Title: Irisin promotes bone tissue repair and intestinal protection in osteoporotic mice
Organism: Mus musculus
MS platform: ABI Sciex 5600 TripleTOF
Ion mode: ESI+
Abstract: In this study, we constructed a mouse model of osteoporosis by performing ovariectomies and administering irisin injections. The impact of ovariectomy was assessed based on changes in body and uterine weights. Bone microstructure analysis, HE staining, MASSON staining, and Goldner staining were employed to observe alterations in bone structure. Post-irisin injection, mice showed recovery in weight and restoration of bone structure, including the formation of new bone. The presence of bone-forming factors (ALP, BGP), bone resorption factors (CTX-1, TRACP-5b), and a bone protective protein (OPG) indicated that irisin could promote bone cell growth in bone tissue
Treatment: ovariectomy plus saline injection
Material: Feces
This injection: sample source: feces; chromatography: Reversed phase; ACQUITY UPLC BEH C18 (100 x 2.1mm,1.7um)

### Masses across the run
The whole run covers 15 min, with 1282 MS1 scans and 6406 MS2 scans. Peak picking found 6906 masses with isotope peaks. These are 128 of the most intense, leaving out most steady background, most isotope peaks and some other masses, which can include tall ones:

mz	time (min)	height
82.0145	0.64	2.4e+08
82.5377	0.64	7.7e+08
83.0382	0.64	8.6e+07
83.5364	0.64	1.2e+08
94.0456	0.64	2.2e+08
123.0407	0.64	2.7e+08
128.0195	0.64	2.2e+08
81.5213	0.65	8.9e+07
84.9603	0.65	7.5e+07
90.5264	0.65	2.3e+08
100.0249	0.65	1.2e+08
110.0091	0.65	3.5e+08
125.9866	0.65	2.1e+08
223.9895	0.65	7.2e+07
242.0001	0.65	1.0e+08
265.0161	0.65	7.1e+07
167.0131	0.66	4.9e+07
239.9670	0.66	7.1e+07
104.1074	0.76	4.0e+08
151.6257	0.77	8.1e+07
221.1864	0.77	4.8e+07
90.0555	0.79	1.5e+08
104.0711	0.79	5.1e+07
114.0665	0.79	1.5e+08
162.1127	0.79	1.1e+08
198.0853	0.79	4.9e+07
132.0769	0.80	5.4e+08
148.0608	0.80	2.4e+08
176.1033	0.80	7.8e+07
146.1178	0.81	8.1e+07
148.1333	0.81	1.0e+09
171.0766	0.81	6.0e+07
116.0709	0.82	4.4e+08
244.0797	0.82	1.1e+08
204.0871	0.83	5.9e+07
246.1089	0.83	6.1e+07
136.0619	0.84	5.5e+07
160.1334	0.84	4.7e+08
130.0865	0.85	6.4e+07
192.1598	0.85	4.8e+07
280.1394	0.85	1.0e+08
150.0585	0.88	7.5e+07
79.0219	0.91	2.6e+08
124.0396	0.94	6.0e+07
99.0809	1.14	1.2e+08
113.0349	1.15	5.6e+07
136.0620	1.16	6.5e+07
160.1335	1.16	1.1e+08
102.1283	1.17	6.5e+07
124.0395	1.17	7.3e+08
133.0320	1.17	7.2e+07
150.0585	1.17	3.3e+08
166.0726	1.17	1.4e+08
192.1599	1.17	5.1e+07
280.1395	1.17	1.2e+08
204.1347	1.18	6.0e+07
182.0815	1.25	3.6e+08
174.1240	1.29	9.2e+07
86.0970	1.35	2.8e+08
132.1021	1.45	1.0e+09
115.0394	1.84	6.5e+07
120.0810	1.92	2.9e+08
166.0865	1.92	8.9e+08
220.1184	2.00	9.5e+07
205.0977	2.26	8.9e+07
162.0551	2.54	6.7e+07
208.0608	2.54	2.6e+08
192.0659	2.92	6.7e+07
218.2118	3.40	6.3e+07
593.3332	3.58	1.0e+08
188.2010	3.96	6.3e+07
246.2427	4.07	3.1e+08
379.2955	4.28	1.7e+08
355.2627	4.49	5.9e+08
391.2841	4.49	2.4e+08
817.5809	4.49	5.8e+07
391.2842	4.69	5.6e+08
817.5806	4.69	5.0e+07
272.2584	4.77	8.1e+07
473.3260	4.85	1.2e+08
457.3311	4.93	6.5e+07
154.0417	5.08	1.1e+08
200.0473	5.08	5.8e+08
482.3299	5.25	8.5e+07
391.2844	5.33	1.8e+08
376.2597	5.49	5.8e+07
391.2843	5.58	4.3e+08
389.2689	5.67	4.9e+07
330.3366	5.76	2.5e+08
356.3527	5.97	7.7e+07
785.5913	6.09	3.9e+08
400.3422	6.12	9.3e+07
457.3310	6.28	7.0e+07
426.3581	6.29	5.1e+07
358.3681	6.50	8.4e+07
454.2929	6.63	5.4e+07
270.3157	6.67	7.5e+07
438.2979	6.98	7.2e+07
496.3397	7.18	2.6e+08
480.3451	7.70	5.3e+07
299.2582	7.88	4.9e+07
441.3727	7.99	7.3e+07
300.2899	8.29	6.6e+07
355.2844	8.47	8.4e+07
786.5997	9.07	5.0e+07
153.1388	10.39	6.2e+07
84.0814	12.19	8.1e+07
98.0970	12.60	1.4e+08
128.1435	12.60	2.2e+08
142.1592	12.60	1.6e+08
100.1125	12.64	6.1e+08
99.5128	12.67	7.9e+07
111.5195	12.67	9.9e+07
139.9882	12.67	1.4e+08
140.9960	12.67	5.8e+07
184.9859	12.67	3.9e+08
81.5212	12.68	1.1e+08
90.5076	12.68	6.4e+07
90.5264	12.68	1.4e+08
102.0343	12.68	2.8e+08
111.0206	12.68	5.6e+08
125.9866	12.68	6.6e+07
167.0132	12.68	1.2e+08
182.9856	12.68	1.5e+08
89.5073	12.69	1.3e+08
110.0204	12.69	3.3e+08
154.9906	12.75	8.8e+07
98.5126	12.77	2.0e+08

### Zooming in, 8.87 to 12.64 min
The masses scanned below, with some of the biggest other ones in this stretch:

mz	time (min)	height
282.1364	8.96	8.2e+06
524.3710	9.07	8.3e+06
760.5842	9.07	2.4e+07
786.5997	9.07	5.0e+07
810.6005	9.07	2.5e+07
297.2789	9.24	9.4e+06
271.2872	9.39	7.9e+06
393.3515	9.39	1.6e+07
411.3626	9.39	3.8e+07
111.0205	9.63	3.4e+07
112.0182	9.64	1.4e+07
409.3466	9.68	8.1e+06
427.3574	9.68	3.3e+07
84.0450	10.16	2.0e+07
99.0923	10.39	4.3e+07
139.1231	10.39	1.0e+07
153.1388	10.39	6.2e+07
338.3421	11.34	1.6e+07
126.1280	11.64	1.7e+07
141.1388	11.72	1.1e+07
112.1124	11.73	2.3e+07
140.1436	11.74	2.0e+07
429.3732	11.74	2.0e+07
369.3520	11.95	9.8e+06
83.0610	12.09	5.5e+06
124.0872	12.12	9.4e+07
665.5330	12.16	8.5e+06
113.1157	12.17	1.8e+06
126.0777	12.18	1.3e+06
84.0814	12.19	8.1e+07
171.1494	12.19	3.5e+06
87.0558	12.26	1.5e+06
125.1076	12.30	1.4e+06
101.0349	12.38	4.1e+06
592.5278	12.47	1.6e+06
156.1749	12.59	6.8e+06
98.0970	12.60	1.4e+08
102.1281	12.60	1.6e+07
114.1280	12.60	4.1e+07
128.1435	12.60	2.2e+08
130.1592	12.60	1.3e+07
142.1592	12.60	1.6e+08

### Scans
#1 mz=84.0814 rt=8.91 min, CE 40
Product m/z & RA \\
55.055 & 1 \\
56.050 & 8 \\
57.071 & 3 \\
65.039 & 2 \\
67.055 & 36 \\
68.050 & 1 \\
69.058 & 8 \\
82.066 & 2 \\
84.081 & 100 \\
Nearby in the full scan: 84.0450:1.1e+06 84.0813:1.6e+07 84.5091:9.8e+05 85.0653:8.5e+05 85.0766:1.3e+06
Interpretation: Ion C5H10N+, likely [M+H]+ of C5H9N; structure open. Confidence 0.82.
Assigned peaks:
56.050: C3H6N+ (C2H4 lost)
57.071: C4H9+ (HCN lost)
67.055: C5H7+ (NH3 lost)
84.081: C5H10N+ precursor

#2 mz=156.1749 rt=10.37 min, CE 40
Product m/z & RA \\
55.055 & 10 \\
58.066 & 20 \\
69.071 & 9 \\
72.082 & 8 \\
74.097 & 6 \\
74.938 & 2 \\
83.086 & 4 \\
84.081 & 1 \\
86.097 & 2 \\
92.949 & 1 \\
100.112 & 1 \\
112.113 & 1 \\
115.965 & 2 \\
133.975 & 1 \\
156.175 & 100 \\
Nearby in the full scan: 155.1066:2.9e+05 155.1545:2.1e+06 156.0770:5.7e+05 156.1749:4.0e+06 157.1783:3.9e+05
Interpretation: Ion formula C10H22N+; adduct and structure open. Confidence 1.00.
Assigned peaks:
55.055: C4H7+ (C6H15N lost)
58.066: C3H8N+ (C7H14 lost)
69.071: C5H9+ (C5H13N lost)
72.082: C4H10N+ (C6H12 lost)
74.097: C4H12N+ (C6H10 lost)
83.086: C6H11+ (C4H11N lost)
86.097: C5H12N+ (C5H10 lost)
100.112: C6H14N+ (C4H8 lost)
112.113: C7H14N+ (C3H8 lost)
156.175: C10H22N+ precursor

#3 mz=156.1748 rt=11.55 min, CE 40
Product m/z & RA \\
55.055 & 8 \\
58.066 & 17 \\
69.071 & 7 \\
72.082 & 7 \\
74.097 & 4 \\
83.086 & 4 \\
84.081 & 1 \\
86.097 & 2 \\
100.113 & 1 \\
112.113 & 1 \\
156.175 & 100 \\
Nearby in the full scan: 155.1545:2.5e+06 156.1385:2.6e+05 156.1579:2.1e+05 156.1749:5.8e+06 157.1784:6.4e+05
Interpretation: Ion formula C10H22N+; adduct and structure open. Confidence 0.99.
Assigned peaks:
55.055: C4H7+ (C6H15N lost)
58.066: C3H8N+ (C7H14 lost)
69.071: C5H9+ (C5H13N lost)
72.082: C4H10N+ (C6H12 lost)
74.097: C4H12N+ (C6H10 lost)
83.086: C6H11+ (C4H11N lost)
86.097: C5H12N+ (C5H10 lost)
100.113: C6H14N+ (C4H8 lost)
112.113: C7H14N+ (C3H8 lost)
156.175: C10H22N+ precursor

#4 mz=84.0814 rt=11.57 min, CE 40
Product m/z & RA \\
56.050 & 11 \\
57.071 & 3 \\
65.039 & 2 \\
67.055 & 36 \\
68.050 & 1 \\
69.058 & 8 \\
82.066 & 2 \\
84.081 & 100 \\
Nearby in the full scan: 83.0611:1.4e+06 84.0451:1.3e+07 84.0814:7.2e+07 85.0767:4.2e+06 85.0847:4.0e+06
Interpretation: Ion C5H10N+, likely [M+H]+ of C5H9N; structure open. Confidence 0.82.
Assigned peaks:
56.050: C3H6N+ (C2H4 lost)
57.071: C4H9+ (HCN lost)
67.055: C5H7+ (NH3 lost)
84.081: C5H10N+ precursor

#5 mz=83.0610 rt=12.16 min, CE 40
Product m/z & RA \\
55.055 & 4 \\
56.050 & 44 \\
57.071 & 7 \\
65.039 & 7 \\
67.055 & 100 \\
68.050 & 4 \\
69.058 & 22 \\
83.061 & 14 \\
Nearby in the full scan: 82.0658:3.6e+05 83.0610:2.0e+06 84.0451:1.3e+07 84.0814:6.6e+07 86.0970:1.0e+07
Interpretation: Neutral losses: HCN to 56.050. By mass alone: 56.050 C3H6N+.

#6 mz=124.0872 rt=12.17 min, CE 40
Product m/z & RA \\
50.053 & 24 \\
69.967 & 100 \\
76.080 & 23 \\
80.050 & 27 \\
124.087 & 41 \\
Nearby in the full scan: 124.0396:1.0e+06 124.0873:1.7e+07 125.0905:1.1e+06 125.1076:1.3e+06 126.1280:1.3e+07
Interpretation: Ion formula C6H10N3+; adduct and structure open. A better scan would help confirm this.

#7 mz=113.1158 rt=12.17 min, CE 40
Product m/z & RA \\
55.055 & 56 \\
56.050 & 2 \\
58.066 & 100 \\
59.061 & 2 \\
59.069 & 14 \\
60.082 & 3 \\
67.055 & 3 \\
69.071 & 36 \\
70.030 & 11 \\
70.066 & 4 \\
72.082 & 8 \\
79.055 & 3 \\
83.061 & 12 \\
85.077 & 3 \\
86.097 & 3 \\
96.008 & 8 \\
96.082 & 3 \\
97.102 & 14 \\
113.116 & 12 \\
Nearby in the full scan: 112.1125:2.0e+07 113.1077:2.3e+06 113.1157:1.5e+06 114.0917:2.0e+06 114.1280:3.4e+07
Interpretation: Ion formula probably C7H14N+. What was isolated is the M+1 isotope of that ion. Confidence 0.65. The spectrum may be mixed.

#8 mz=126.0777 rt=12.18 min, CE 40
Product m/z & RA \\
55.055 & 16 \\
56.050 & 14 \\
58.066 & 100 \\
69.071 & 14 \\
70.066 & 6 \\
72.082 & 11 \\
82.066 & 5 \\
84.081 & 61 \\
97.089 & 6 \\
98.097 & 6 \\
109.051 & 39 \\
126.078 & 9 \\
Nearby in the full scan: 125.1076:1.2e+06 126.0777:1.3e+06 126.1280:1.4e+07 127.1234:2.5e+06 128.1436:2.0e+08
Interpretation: Ion C4H8N5+, likely [M+H]+ of C4H7N5; structure open. Confidence 0.82. The spectrum may be mixed.
Possible structures for C4H7N5 [M+H]+ (probability):
16% 2-(1H-imidazol-5-yl)guanidine, NC(N)=Nc1cnc[nH]1
10% 2,4,6-Triaminopyrimidine, Nc1cc(N)nc(N)n1
4% 4-amino-1H-imidazole-5-carboximidamide, N=C(N)c1[nH]cnc1N
70% not listed
Assigned peaks:
109.051: C4H5N4+ (NH3 lost)
126.078: C4H8N5+ precursor

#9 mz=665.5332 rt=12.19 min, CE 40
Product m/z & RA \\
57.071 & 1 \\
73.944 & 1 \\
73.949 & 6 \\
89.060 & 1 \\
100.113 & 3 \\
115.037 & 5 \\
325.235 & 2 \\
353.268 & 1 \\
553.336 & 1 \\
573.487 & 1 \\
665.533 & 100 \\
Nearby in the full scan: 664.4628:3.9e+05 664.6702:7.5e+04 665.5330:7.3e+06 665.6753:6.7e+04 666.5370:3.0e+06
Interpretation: By mass alone: 100.113 C6H14N+, 89.060 C4H9O2+, 57.071 C4H9+.

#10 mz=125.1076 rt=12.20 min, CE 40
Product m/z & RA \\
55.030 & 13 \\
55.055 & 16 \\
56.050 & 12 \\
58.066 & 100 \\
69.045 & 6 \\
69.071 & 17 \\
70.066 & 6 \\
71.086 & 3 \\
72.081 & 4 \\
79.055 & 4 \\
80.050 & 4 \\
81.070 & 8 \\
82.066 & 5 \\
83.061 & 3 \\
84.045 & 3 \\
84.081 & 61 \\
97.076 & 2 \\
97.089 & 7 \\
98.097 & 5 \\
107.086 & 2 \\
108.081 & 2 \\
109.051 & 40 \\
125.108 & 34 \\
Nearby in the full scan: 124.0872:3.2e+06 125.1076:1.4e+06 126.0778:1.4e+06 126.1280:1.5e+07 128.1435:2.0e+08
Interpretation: Ion formula C7H13N2+; adduct and structure open. Confidence 0.94.
Assigned peaks:
55.030: C2H3N2+ (C5H10 lost)
55.055: C4H7+ (C3H6N2 lost)
56.050: C3H6N+ (C4H7N lost)
58.066: C3H8N+ (C4H5N lost)
69.045: C3H5N2+ (C4H8 lost)
69.071: C5H9+ (C2H4N2 lost)
70.066: C4H8N+ (C3H5N lost)
72.081: C4H10N+ (C3H3N lost)
79.055: C6H7+ (CH6N2 lost)
80.050: C5H6N+ (C2H7N lost)
81.070: C6H9+ (CH4N2 lost)
82.066: C5H8N+ (C2H5N lost)
84.081: C5H10N+ (C2H3N lost)
98.097: C6H12N+ (HCN lost)
125.108: C7H13N2+ precursor

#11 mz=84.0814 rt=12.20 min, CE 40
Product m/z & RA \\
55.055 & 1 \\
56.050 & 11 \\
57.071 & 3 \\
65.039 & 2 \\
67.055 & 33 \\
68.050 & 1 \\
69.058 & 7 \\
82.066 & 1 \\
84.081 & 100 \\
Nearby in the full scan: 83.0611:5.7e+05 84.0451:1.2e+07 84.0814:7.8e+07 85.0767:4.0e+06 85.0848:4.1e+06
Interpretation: Ion C5H10N+, likely [M+H]+ of C5H9N; structure open. Confidence 0.82.
Assigned peaks:
56.050: C3H6N+ (C2H4 lost)
57.071: C4H9+ (HCN lost)
67.055: C5H7+ (NH3 lost)
84.081: C5H10N+ precursor

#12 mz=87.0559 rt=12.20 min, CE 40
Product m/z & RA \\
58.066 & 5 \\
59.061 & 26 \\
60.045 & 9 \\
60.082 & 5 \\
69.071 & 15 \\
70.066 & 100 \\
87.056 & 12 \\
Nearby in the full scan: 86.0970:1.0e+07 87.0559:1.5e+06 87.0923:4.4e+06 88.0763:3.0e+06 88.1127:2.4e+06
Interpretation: By mass alone: 60.045 C2H6NO+, 59.061 C2H7N2+. The spectrum may be mixed.

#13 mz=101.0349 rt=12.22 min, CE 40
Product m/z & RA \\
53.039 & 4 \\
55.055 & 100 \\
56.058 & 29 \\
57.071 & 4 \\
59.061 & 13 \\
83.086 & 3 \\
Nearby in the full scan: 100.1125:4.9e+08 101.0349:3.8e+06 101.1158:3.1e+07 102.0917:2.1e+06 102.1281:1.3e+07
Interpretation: Ion formula probably C3H5N2O2+. The spectrum may be mixed.

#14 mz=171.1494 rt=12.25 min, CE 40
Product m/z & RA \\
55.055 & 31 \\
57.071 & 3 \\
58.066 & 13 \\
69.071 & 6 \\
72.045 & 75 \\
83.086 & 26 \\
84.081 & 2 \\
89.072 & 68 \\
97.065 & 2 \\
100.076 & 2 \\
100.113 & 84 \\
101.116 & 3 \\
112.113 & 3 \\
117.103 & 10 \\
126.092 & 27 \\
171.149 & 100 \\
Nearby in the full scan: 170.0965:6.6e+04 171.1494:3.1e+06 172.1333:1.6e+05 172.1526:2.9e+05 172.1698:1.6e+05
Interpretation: Ion C9H19N2O+, likely [M+H]+ of C9H18N2O; structure open. Confidence 0.89.
Assigned peaks:
55.055: C4H7+ (C5H12N2O lost)
58.066: C3H8N+ (C6H11NO lost)
69.071: C5H9+ (C4H10N2O lost)
72.045: C3H6NO+ (C6H13N lost)
83.086: C6H11+ (C3H8N2O lost)
89.072: C3H9N2O+ (C6H10 lost)
100.113: C6H14N+ (C3H5NO lost)
117.103: C5H13N2O+ (C4H6 lost)
126.092: C7H12NO+ (C2H7N lost)
171.149: C9H19N2O+ precursor

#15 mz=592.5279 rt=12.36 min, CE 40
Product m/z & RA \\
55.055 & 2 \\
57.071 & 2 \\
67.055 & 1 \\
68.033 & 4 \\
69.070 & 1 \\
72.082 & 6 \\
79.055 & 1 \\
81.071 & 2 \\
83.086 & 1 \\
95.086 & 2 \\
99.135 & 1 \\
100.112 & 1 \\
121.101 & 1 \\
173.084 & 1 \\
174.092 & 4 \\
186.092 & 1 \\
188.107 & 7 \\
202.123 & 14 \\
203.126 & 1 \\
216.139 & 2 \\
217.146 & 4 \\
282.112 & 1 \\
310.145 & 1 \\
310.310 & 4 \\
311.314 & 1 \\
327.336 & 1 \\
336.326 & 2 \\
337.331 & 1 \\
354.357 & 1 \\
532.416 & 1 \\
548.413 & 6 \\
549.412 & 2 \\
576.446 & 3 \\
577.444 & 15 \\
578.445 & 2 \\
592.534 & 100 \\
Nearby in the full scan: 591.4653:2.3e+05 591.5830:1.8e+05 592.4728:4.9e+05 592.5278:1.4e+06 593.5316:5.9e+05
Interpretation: By mass alone: 100.112 C6H14N+, 95.086 C7H11+, 81.071 C6H9+, 79.055 C6H7+, 72.082 C4H10N+, 69.070 C5H9+, 67.055 C5H7+, 57.071 C4H9+, 55.055 C4H7+.

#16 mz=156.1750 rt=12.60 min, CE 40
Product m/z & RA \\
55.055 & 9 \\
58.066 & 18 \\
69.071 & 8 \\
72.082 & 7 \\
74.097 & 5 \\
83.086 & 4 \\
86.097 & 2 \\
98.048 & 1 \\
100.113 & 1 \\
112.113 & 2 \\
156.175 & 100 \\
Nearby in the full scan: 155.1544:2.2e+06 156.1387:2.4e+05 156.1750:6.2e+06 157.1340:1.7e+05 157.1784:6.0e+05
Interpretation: Ion formula C10H22N+; adduct and structure open. Confidence 0.99.
Assigned peaks:
55.055: C4H7+ (C6H15N lost)
58.066: C3H8N+ (C7H14 lost)
69.071: C5H9+ (C5H13N lost)
72.082: C4H10N+ (C6H12 lost)
74.097: C4H12N+ (C6H10 lost)
83.086: C6H11+ (C4H11N lost)
86.097: C5H12N+ (C5H10 lost)
100.113: C6H14N+ (C4H8 lost)
112.113: C7H14N+ (C3H8 lost)
156.175: C10H22N+ precursor

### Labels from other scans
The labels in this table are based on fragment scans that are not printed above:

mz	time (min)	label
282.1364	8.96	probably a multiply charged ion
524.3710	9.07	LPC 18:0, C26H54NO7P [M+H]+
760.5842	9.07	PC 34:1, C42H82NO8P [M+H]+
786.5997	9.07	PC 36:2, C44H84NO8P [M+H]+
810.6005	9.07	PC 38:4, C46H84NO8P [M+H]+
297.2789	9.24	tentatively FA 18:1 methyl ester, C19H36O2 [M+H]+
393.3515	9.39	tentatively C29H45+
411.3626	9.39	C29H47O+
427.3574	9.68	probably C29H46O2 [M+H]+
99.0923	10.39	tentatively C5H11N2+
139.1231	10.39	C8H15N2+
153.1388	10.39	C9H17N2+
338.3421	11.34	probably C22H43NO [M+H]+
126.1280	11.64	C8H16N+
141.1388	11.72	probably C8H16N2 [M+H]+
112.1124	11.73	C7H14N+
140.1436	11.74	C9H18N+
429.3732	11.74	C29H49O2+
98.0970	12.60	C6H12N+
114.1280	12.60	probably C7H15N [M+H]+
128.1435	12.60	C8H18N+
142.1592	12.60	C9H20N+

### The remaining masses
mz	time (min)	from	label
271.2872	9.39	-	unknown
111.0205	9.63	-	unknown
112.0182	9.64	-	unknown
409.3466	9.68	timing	probably [M+H-H2O]+ of the molecule that gives 427.3574 (C29H46O2)
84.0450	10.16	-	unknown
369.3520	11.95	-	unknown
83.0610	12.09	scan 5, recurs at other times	unknown (perhaps background, or a peak's tail)
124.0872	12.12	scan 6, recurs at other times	probably C6H10N3+ (perhaps background, or a peak's tail)
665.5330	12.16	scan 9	unknown
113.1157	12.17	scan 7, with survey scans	probably an isotope peak of 112.1124
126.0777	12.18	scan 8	probably C4H7N5 [M+H]+ (the spectrum may be mixed)
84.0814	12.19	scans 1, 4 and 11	probably C5H9N [M+H]+
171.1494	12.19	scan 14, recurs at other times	probably C9H18N2O [M+H]+ (perhaps background, or a peak's tail)
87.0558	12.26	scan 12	unknown
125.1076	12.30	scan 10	C7H13N2+
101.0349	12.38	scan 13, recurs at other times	tentatively C3H5N2O2+ (the spectrum may be mixed) (perhaps background, or a peak's tail)
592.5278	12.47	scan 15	unknown
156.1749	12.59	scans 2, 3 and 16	C10H22N+
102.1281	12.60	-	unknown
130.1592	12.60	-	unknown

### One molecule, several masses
- At 9.68 min, 2 masses probably come from one molecule, C29H46O2: 427.3574 [M+H]+ and 409.3466 [M+H-H2O]+.